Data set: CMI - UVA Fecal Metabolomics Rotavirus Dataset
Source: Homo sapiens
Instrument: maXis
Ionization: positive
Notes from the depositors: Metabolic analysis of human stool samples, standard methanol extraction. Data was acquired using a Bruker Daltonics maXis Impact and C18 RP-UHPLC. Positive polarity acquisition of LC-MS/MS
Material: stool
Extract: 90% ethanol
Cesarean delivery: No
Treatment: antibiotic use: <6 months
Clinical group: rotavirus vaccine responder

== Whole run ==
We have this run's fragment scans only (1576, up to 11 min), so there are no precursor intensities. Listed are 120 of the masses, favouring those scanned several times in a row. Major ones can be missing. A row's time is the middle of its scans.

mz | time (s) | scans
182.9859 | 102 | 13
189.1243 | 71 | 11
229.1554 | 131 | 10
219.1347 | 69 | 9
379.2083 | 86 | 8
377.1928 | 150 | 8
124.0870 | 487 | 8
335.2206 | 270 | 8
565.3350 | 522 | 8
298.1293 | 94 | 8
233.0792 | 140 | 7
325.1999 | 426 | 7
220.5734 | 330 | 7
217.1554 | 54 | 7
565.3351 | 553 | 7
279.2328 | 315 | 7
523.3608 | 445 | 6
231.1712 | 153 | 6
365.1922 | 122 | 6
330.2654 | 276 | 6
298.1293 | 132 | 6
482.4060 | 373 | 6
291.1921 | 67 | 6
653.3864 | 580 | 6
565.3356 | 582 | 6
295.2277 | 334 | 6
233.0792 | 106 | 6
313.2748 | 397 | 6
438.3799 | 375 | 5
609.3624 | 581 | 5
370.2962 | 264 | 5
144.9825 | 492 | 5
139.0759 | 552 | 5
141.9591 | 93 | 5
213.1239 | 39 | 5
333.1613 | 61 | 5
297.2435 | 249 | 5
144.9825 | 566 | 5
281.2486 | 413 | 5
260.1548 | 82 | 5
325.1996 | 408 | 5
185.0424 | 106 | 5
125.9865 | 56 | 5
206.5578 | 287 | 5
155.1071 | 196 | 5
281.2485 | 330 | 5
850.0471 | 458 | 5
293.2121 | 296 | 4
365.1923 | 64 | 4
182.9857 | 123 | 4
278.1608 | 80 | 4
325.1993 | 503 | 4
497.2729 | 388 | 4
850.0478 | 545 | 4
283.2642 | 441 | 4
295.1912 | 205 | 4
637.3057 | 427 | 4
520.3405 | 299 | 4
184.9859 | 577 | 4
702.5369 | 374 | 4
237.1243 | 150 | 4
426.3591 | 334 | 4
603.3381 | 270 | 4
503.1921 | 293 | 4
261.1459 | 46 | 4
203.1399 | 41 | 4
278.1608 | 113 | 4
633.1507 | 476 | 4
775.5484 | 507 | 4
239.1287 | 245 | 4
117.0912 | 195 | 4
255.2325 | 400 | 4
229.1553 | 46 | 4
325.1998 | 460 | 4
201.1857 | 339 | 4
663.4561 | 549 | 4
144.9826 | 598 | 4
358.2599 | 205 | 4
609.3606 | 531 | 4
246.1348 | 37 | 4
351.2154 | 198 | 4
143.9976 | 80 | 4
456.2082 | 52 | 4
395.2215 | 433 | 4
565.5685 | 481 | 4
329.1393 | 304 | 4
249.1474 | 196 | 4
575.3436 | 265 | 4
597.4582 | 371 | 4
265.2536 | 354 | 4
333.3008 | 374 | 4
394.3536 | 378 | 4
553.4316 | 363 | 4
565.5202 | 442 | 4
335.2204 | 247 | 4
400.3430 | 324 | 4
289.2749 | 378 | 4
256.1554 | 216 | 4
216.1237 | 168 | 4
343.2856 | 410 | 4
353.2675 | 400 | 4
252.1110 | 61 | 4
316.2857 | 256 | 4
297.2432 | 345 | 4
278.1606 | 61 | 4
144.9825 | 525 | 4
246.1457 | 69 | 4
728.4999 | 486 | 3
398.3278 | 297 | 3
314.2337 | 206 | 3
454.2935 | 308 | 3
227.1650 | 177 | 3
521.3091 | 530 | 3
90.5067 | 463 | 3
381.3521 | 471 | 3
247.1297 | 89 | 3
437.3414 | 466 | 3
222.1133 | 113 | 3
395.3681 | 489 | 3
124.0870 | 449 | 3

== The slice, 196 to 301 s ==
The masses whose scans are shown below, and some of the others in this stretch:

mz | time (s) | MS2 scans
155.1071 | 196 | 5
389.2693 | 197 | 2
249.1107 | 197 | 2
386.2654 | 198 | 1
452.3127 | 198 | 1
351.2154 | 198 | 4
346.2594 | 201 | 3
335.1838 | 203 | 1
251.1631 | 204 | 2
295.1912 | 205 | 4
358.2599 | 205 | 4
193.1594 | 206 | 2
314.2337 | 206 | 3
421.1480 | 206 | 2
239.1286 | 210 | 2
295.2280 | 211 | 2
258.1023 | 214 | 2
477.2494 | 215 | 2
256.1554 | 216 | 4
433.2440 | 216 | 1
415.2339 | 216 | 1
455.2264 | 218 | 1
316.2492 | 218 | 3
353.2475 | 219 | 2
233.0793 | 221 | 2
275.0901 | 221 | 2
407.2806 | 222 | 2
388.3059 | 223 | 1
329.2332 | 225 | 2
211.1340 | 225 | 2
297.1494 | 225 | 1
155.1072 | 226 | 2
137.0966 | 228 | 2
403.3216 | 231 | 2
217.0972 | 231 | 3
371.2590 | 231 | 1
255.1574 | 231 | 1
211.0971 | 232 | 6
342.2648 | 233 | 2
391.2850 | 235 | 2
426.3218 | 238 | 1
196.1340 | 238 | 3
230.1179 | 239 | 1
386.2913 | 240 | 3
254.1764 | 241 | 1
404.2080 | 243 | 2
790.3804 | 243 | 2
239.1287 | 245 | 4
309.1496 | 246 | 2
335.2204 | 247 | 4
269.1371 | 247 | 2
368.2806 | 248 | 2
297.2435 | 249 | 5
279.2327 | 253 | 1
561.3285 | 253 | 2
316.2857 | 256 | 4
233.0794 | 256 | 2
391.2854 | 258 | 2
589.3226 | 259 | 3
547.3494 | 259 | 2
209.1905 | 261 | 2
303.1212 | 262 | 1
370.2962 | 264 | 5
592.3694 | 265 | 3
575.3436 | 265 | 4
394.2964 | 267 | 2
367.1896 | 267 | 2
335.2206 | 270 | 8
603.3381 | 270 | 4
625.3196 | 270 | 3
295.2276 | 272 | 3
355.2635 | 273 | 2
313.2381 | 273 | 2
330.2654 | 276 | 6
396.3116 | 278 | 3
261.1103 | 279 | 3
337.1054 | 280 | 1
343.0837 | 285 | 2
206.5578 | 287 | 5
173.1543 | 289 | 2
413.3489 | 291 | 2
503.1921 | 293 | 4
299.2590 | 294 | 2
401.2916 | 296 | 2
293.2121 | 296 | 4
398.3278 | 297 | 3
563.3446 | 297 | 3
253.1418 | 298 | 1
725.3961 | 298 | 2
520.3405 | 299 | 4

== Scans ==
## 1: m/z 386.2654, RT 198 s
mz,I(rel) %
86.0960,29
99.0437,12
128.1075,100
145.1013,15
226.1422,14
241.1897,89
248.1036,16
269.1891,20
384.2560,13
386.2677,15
Best ion formula, uncertain: C19H36N3O5+. Confidence 0.58.
Fragment ions:
  386.2677 C19H36N3O5+ precursor
  269.1891 C17H23N3+•
  145.1013 C11H13+
  128.1075 C7H14NO+
  99.0437 C5H7O2+
  86.0960 C5H12N+

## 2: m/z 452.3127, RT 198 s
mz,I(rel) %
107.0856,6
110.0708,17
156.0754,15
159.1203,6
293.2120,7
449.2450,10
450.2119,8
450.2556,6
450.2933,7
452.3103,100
Best ion formula, uncertain: C24H42N3O5+.

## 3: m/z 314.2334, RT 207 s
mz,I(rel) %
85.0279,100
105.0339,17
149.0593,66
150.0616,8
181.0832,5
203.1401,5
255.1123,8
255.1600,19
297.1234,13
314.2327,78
The ion is C17H32NO4+. Confidence 0.99. Class: Fatty Acyls.
Fragment ions:
  314.2327 C17H32NO4+ precursor
  255.1600 C14H23O4+
  149.0593 C9H9O2+
  105.0339 C7H5O+
  85.0279 C4H5O2+

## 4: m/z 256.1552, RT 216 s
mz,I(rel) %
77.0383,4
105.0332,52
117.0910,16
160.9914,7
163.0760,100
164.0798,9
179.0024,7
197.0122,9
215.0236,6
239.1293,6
C13H22NO4+; most likely C13H18O4 as [M+NH4]+. No structure assigned. Confidence 1.00.
Possible structures for C13H18O4 [M+NH4]+ (probability):
  1-(2-hydroxypropoxy)propan-2-yl benzoate, CC(O)COCC(C)OC(=O)c1ccccc1, p=0.28
  1-(1-hydroxypropan-2-yloxy)propan-2-yl benzoate, CC(CO)OCC(C)OC(=O)c1ccccc1, p=0.09
  2-(2-hydroxypropoxy)propyl benzoate, CC(O)COC(C)COC(=O)c1ccccc1, p=0.07
  2-(1-hydroxypropan-2-yloxy)propyl benzoate, CC(CO)OC(C)COC(=O)c1ccccc1, p=0.03
  none of these, p=0.53
Fragment ions:
  163.0760 C10H11O2+
  117.0910 C6H13O2+
  105.0332 C7H5O+
  77.0383 C6H5+

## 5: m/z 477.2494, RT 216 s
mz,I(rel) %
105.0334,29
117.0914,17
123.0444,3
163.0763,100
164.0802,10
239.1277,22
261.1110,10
Comes out with scan 4, and together they fit one molecule, C13H18O4, as [M+NH4]+ there and [2M+H]+ here. The ion is then C26H37O8+.
Fragment ions:
  239.1277 C13H19O4+
  163.0763 C10H11O2+
  117.0914 C6H13O2+
  105.0334 C7H5O+

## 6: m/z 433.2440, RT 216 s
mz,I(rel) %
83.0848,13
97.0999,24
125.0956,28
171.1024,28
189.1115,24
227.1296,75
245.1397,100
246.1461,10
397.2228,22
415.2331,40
Best ion formula, uncertain: C21H37O9+.
Fragment ions:
  415.2331 C21H35O8+
  397.2228 C21H33O7+
  245.1397 C12H21O5+
  189.1115 C9H17O4+
  171.1024 C9H15O3+
  125.0956 C8H13O+
  83.0848 C6H11+

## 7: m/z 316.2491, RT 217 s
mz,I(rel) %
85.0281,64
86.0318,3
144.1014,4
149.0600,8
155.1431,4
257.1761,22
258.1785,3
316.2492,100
[M+H]+ of CAR 10:0, C17H33NO4 (rule-based lipid annotation).
Fragment ions:
  316.2492 C17H34NO4+ precursor
  257.1761 C14H25O4+
  155.1431 C10H19O+
  149.0600 C9H9O2+
  144.1014 C7H14NO2+
  85.0281 C4H5O2+

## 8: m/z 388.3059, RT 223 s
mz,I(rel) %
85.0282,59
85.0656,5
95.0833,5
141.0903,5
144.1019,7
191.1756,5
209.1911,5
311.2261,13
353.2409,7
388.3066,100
[M+H]+ of CAR 14:0;O, C21H41NO5 (rule-based lipid annotation).
Fragment ions:
  388.3066 C21H42NO5+ precursor
  209.1911 C14H25O+
  144.1019 C7H14NO2+
  141.0903 C8H13O2+
  85.0656 C5H9O+
  85.0282 C4H5O2+

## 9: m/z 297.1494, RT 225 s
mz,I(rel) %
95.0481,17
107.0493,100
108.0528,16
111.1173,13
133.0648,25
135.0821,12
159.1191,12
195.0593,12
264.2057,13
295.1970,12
The ion is C19H21O3+. Confidence 0.97.
Possible structures for C19H20O3 [M+H]+ (probability):
  Platyphyllenone, O=C(C=CCCc1ccc(O)cc1)CCc1ccc(O)cc1, p=0.13
  1,7-bis(4-hydroxyphenyl)-6-hepten-3-one, O=C(CCC=Cc1ccc(O)cc1)CCc1ccc(O)cc1, p=0.03
  none of these, p=0.84
Fragment ions:
  133.0648 C9H9O+
  111.1173 C8H15+
  107.0493 C7H7O+

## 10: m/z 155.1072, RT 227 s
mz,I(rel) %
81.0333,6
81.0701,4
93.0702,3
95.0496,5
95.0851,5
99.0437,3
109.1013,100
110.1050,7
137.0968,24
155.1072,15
The ion is C9H15O2+. Confidence 1.00.
Fragment ions:
  155.1072 C9H15O2+ precursor
  137.0968 C9H13O+
  109.1013 C8H13+
  95.0851 C7H11+
  95.0496 C6H7O+
  81.0701 C6H9+
  81.0333 C5H5O+

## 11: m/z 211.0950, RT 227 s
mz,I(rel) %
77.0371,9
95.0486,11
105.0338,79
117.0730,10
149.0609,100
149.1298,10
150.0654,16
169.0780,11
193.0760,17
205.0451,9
No annotation.

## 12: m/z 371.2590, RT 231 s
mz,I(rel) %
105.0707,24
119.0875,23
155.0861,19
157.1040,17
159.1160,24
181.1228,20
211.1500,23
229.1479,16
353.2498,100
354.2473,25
The ion is C24H35O3+.

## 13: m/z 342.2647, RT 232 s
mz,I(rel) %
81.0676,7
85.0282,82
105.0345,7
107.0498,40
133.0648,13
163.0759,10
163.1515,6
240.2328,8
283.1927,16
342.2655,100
acylcarnitine; CAR 12:1; C19H35NO4; [M+H]+. The chain is known only by its carbons and double bonds.
Fragment ions:
  342.2655 C19H36NO4+ precursor
  240.2328 C15H30NO+
  163.0759 C10H11O2+
  133.0648 C9H9O+
  107.0498 C7H7O+
  105.0345 C7H5O+
  85.0282 C4H5O2+

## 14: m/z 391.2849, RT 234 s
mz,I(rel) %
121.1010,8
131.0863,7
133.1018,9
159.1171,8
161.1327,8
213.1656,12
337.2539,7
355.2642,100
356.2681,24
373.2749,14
[M+H-H2O]+, C24H40O5, CC(CCC(=O)O)C1CCC2C3C(O)CC4CC(O)CCC4(C)C3CC(O)C12C, cholic acid [level 2] Alternative with the same formula: CC(CCC(=O)O)C1CCC2(O)C3C(O)CC4CC(O)CCC4(C)C3CCC12C.
Fragment ions:
  373.2749 C24H37O3+
  355.2642 C24H35O2+
  337.2539 C24H33O+
  161.1327 C12H17+
  159.1171 C12H15+
  133.1018 C10H13+
  131.0863 C10H11+
  121.1010 C9H13+

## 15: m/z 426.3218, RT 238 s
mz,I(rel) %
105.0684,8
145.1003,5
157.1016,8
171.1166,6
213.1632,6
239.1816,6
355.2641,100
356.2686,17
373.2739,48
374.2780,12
cholic acid, C24H40O5, [M+NH4]+, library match (level 2). SMILES CC(CCC(=O)O)C1CCC2C3C(O)CC4CC(O)CCC4(C)C3CC(O)C12C.
Fragment ions:
  373.2739 C24H37O3+
  355.2641 C24H35O2+
  213.1632 C16H21+
  171.1166 C13H15+
  157.1016 C12H13+
  145.1003 C11H13+

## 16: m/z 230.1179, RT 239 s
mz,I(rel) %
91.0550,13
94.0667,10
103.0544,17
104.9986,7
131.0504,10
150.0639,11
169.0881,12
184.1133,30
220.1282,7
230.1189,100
C14H16NO2+; most likely C14H15NO2 as [M+H]+. No structure assigned.

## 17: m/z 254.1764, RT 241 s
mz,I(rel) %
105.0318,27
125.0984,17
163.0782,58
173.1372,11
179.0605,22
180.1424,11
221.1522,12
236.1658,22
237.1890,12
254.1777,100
Neutral losses: H2O to 236.1658.

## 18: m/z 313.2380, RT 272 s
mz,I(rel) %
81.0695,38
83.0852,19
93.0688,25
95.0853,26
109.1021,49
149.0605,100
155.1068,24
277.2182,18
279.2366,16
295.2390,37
The ion is C18H33O4+. Confidence 0.99.
Fragment ions:
  155.1068 C9H15O2+
  149.0605 C9H9O2+
  109.1021 C8H13+
  95.0853 C7H11+
  83.0852 C6H11+
  81.0695 C6H9+

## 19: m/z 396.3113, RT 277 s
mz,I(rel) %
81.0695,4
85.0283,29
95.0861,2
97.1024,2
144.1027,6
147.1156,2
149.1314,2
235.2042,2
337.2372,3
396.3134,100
Level 3: CAR 16:2 | C23H41NO4 | [M+H]+. The chain is known only by its carbons and double bonds.
Fragment ions:
  396.3134 C23H42NO4+ precursor
  337.2372 C20H33O4+
  144.1027 C7H14NO2+
  95.0861 C7H11+
  85.0283 C4H5O2+
  81.0695 C6H9+

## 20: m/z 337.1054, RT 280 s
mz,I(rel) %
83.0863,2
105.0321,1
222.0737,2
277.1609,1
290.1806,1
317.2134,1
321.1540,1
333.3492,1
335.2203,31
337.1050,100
Best ion formula, uncertain: C18H18NaO5+. Another ion of the same compound would help confirm this.

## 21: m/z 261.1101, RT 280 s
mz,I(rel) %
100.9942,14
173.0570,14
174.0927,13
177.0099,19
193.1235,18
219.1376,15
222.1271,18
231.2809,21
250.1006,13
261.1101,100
Best ion formula, uncertain: C13H18NaO4+. A better scan would help confirm this.

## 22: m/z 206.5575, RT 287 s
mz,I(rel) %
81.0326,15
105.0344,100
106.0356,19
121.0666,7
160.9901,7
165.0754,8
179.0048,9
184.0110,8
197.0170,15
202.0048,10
No annotation.

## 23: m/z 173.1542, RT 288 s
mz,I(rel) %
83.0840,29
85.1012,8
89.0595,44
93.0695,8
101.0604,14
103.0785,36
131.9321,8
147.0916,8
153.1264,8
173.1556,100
Low-mass fragments fit 101.0604 C5H9O2+, 89.0595 C4H9O2+, 85.1012 C6H13+. Often a marker: 89.0595 (polyethylene glycol unit); isomers are possible.

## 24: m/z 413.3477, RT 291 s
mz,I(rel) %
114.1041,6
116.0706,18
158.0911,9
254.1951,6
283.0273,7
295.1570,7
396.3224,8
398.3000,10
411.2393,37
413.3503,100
Low-mass fragments fit 116.0706 C5H10NO2+.

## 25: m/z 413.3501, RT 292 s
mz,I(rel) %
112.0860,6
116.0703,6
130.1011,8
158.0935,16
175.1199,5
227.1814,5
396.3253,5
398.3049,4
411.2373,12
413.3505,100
Low-mass fragments fit 116.0703 C5H10NO2+.

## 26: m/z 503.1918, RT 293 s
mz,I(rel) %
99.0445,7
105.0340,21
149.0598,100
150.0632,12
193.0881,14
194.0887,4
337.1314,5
C26H31O10+; most likely C26H30O10 as [M+H]+. No structure assigned. A better scan would help confirm this. Confidence 0.75.
Possible structures for C26H30O10 [M+H]+ (probability):
  O=C(CCC(=O)OCCOCCOC(=O)c1ccccc1)OCCOCCOC(=O)c1ccccc1 (in silico), p=0.12
  none of these, p=0.88
Fragment ions:
  149.0598 C9H9O2+
  105.0340 C7H5O+
  99.0445 C5H7O2+

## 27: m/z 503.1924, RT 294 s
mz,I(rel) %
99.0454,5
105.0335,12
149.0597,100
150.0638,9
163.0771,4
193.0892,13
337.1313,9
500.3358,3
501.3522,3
C26H31O10+; most likely C26H30O10 as [M+H]+. No structure assigned. A better scan would help confirm this. Confidence 0.75.
Possible structures for C26H30O10 [M+H]+ (probability):
  O=C(CCC(=O)OCCOCCOC(=O)c1ccccc1)OCCOCCOC(=O)c1ccccc1 (in silico), p=0.12
  none of these, p=0.88
Fragment ions:
  149.0597 C9H9O2+
  105.0335 C7H5O+

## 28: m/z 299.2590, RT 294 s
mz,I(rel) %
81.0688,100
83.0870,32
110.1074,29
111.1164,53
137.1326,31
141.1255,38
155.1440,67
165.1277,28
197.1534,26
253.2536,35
The ion is C18H35O3+.

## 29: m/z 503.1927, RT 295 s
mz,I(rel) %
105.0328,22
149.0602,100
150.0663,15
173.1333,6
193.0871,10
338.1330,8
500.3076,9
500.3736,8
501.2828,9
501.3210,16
Best ion formula, uncertain: C26H31O10+. Confidence 0.60.
Fragment ions:
  173.1333 C13H17+
  149.0602 C9H9O2+
  105.0328 C7H5O+

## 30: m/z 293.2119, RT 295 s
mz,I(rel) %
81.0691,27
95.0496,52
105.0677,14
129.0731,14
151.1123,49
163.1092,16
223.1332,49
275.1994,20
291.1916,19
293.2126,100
The ion is C18H29O3+.

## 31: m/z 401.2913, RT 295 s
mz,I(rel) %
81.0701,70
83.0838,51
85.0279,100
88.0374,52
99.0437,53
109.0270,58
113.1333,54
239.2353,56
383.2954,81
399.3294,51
Best ion formula, uncertain: C22H41O6+.

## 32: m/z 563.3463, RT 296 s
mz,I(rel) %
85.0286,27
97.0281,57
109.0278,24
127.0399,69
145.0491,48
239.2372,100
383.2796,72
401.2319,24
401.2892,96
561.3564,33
Best ion formula, uncertain: C28H51O11+. A better scan would help confirm this. Confidence 0.80.
Possible structures for C28H52O12 [M+H-H2O]+ (probability):
  CCCCCCCCCCCCCCCC(=O)OCC1OC(OC2(CO)OC(CO)C(O)C2O)C(O)C(O)C1O, p=0.10
  CCCCCCCCCCCCCCCC(=O)OCC1OC(CO)(OC2OC(CO)C(O)C(O)C2O)C(O)C1O, p=0.05
  alpha,alpha'-Trehalose 6-palmitate, CCCCCCCCCCCCCCCC(=O)OCC1OC(OC2OC(CO)C(O)C(O)C2O)C(O)C(O)C1O, p=0.03
  CCCCCCCCCCCCCCCC(=O)OC1C(O)C(CO)OC1(CO)OC1OC(CO)C(O)C(O)C1O, p=0.03
  none of these, p=0.79
Fragment ions:
  401.2892 C22H41O6+
  383.2796 C22H39O5+
  239.2372 C16H31O+
  145.0491 C6H9O4+
  127.0399 C6H7O3+
  109.0278 C6H5O2+
  97.0281 C5H5O2+
  85.0286 C4H5O2+

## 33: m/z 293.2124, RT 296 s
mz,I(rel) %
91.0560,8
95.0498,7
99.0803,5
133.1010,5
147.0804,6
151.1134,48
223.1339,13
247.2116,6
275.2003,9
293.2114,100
Best ion formula, uncertain: C18H29O3+.

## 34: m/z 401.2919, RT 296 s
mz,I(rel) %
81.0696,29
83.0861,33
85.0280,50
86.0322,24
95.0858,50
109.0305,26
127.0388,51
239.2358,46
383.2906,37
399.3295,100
Low-mass fragments fit 95.0858 C7H11+, 85.0280 C4H5O2+, 83.0861 C6H11+, 81.0696 C6H9+.

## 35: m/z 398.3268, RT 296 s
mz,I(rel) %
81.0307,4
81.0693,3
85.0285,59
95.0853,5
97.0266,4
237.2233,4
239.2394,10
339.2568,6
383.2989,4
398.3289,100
The ion is C23H44NO4+. Confidence 0.99. Class: Fatty Acyls.
Fragment ions:
  398.3289 C23H44NO4+ precursor
  95.0853 C7H11+
  85.0285 C4H5O2+
  81.0693 C6H9+

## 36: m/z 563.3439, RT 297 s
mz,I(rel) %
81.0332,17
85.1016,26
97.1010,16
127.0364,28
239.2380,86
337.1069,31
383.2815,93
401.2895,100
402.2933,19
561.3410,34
Best ion formula, uncertain: C28H51O11+. Confidence 0.83.
Possible structures for C28H52O12 [M+H-H2O]+ (probability):
  CCCCCCCCCCCCCCCC(=O)OCC1OC(OC2(CO)OC(CO)C(O)C2O)C(O)C(O)C1O, p=0.14
  CCCCCCCCCCCCCCCC(=O)OCC1OC(CO)(OC2OC(CO)C(O)C(O)C2O)C(O)C1O, p=0.07
  alpha,alpha'-Trehalose 6-palmitate, CCCCCCCCCCCCCCCC(=O)OCC1OC(OC2OC(CO)C(O)C(O)C2O)C(O)C(O)C1O, p=0.04
  CCCCCCCCCCCCCCCC(=O)OC1C(O)C(CO)OC1(CO)OC1OC(CO)C(O)C(O)C1O, p=0.04
  none of these, p=0.71
Fragment ions:
  401.2895 C22H41O6+
  239.2380 C16H31O+
  97.1010 C7H13+
  85.1016 C6H13+
  81.0332 C5H5O+

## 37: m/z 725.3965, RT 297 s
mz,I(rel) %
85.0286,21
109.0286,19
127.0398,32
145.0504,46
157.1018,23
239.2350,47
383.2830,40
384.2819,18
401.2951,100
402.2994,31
The ion is C34H61O16+.

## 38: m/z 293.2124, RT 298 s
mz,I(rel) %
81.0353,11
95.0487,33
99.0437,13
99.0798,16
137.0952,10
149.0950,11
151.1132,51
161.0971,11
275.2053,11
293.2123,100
The ion is C18H29O3+.

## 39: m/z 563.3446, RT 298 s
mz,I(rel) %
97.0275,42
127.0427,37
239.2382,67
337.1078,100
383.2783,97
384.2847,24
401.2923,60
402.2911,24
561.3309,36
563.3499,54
Neutral losses: C6H10O5 to 401.2923, C6H12O6 to 383.2783, C12H20O10 to 239.2382.

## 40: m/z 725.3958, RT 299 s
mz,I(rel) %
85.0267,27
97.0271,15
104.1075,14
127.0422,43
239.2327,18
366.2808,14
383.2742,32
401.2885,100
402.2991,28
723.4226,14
Best ion formula, uncertain: C34H61O16+. A better scan would help confirm this.

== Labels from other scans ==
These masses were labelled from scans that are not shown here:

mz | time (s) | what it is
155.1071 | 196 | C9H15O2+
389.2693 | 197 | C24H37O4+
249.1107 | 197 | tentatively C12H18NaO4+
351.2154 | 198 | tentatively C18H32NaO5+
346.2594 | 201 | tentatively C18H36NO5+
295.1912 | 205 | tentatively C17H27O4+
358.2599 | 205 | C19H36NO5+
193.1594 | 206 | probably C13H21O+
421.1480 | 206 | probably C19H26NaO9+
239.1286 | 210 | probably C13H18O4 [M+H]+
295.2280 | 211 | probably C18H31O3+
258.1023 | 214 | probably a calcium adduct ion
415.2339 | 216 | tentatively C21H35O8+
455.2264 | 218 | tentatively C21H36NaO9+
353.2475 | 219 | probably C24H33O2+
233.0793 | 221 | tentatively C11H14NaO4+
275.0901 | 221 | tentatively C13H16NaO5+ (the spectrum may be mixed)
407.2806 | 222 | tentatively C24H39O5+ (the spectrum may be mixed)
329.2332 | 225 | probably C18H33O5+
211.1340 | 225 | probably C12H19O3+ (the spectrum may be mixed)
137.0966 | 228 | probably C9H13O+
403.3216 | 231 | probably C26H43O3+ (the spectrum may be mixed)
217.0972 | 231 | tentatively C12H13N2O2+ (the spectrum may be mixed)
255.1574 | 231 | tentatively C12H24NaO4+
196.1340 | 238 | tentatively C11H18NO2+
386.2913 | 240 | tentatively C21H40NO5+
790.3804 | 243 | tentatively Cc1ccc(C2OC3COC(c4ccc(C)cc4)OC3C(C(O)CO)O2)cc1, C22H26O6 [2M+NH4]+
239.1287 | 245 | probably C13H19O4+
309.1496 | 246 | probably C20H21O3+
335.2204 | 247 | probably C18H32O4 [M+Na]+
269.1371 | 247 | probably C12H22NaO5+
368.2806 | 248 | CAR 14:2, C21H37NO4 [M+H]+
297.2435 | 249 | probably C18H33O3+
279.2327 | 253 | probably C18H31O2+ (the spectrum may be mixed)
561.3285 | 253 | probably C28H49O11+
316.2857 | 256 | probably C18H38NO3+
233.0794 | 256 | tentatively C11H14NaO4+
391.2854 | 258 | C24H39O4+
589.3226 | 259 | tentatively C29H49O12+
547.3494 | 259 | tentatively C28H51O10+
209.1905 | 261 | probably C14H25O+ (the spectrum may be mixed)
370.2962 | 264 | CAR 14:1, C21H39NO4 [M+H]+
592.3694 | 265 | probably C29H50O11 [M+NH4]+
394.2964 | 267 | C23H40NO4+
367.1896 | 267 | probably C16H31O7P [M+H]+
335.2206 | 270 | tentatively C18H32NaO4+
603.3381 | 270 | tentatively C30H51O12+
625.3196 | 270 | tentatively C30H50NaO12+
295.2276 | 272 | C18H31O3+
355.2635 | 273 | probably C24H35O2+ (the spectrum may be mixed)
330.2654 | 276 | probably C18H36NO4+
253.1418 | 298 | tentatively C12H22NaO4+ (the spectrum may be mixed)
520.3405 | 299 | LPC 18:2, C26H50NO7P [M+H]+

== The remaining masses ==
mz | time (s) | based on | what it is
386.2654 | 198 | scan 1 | tentatively C19H36N3O5+
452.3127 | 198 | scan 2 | tentatively C24H42N3O5+
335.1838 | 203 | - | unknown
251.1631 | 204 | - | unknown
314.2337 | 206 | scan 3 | C17H32NO4+
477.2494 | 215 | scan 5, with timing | probably [2M+H]+ of the molecule that gives 256.1554 (C13H18O4)
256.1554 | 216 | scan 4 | probably C13H18O4 [M+NH4]+
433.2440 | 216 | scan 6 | tentatively C21H37O9+
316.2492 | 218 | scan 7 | CAR 10:0, C17H33NO4 [M+H]+
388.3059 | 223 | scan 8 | CAR 14:0;O, C21H41NO5 [M+H]+
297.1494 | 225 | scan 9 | C19H21O3+
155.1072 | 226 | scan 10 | C9H15O2+
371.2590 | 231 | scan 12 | probably C24H35O3+
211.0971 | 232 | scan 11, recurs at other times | unknown (perhaps background, or a peak's tail)
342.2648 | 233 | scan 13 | CAR 12:1, C19H35NO4 [M+H]+
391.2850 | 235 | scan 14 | putatively cholic acid or an isomer, C24H40O5 [M+H-H2O]+
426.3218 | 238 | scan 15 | putatively cholic acid, C24H40O5 [M+NH4]+
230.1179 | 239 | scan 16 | probably C14H15NO2 [M+H]+
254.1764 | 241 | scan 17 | unknown
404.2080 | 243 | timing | probably [M+NH4]+ of the molecule that gives 790.3804 (C22H26O6)
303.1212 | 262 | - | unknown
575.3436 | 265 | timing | probably [M+H]+ of the molecule that gives 592.3694 (C29H50O11)
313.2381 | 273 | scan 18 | C18H33O4+
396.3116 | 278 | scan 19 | CAR 16:2, C23H41NO4 [M+H]+
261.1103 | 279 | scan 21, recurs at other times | tentatively C13H18NaO4+ (perhaps background, or a peak's tail)
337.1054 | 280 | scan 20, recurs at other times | tentatively C18H18NaO5+ (perhaps background, or a peak's tail)
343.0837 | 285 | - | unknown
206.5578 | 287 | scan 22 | unknown
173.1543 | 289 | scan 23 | unknown
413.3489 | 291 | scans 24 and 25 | unknown
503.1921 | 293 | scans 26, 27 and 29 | probably C26H30O10 [M+H]+
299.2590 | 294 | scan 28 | probably C18H35O3+
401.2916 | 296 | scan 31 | tentatively C22H41O6+
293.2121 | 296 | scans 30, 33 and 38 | probably C18H29O3+
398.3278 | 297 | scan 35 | C23H44NO4+
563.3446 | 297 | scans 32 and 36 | tentatively C28H51O11+
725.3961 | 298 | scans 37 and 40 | probably C34H61O16+

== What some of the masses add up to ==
- At 216 s, 2 masses probably come from one molecule, C13H18O4: 256.1554 [M+NH4]+ and 477.2494 [2M+H]+.
- At 243 s, 2 masses probably come from one molecule, tentatively Cc1ccc(C2OC3COC(c4ccc(C)cc4)OC3C(C(O)CO)O2)cc1 (C22H26O6): 790.3804 [2M+NH4]+ and 404.2080 [M+NH4]+.
- At 265 s, 2 masses probably come from one molecule, C29H50O11: 592.3694 [M+NH4]+ and 575.3436 [M+H]+.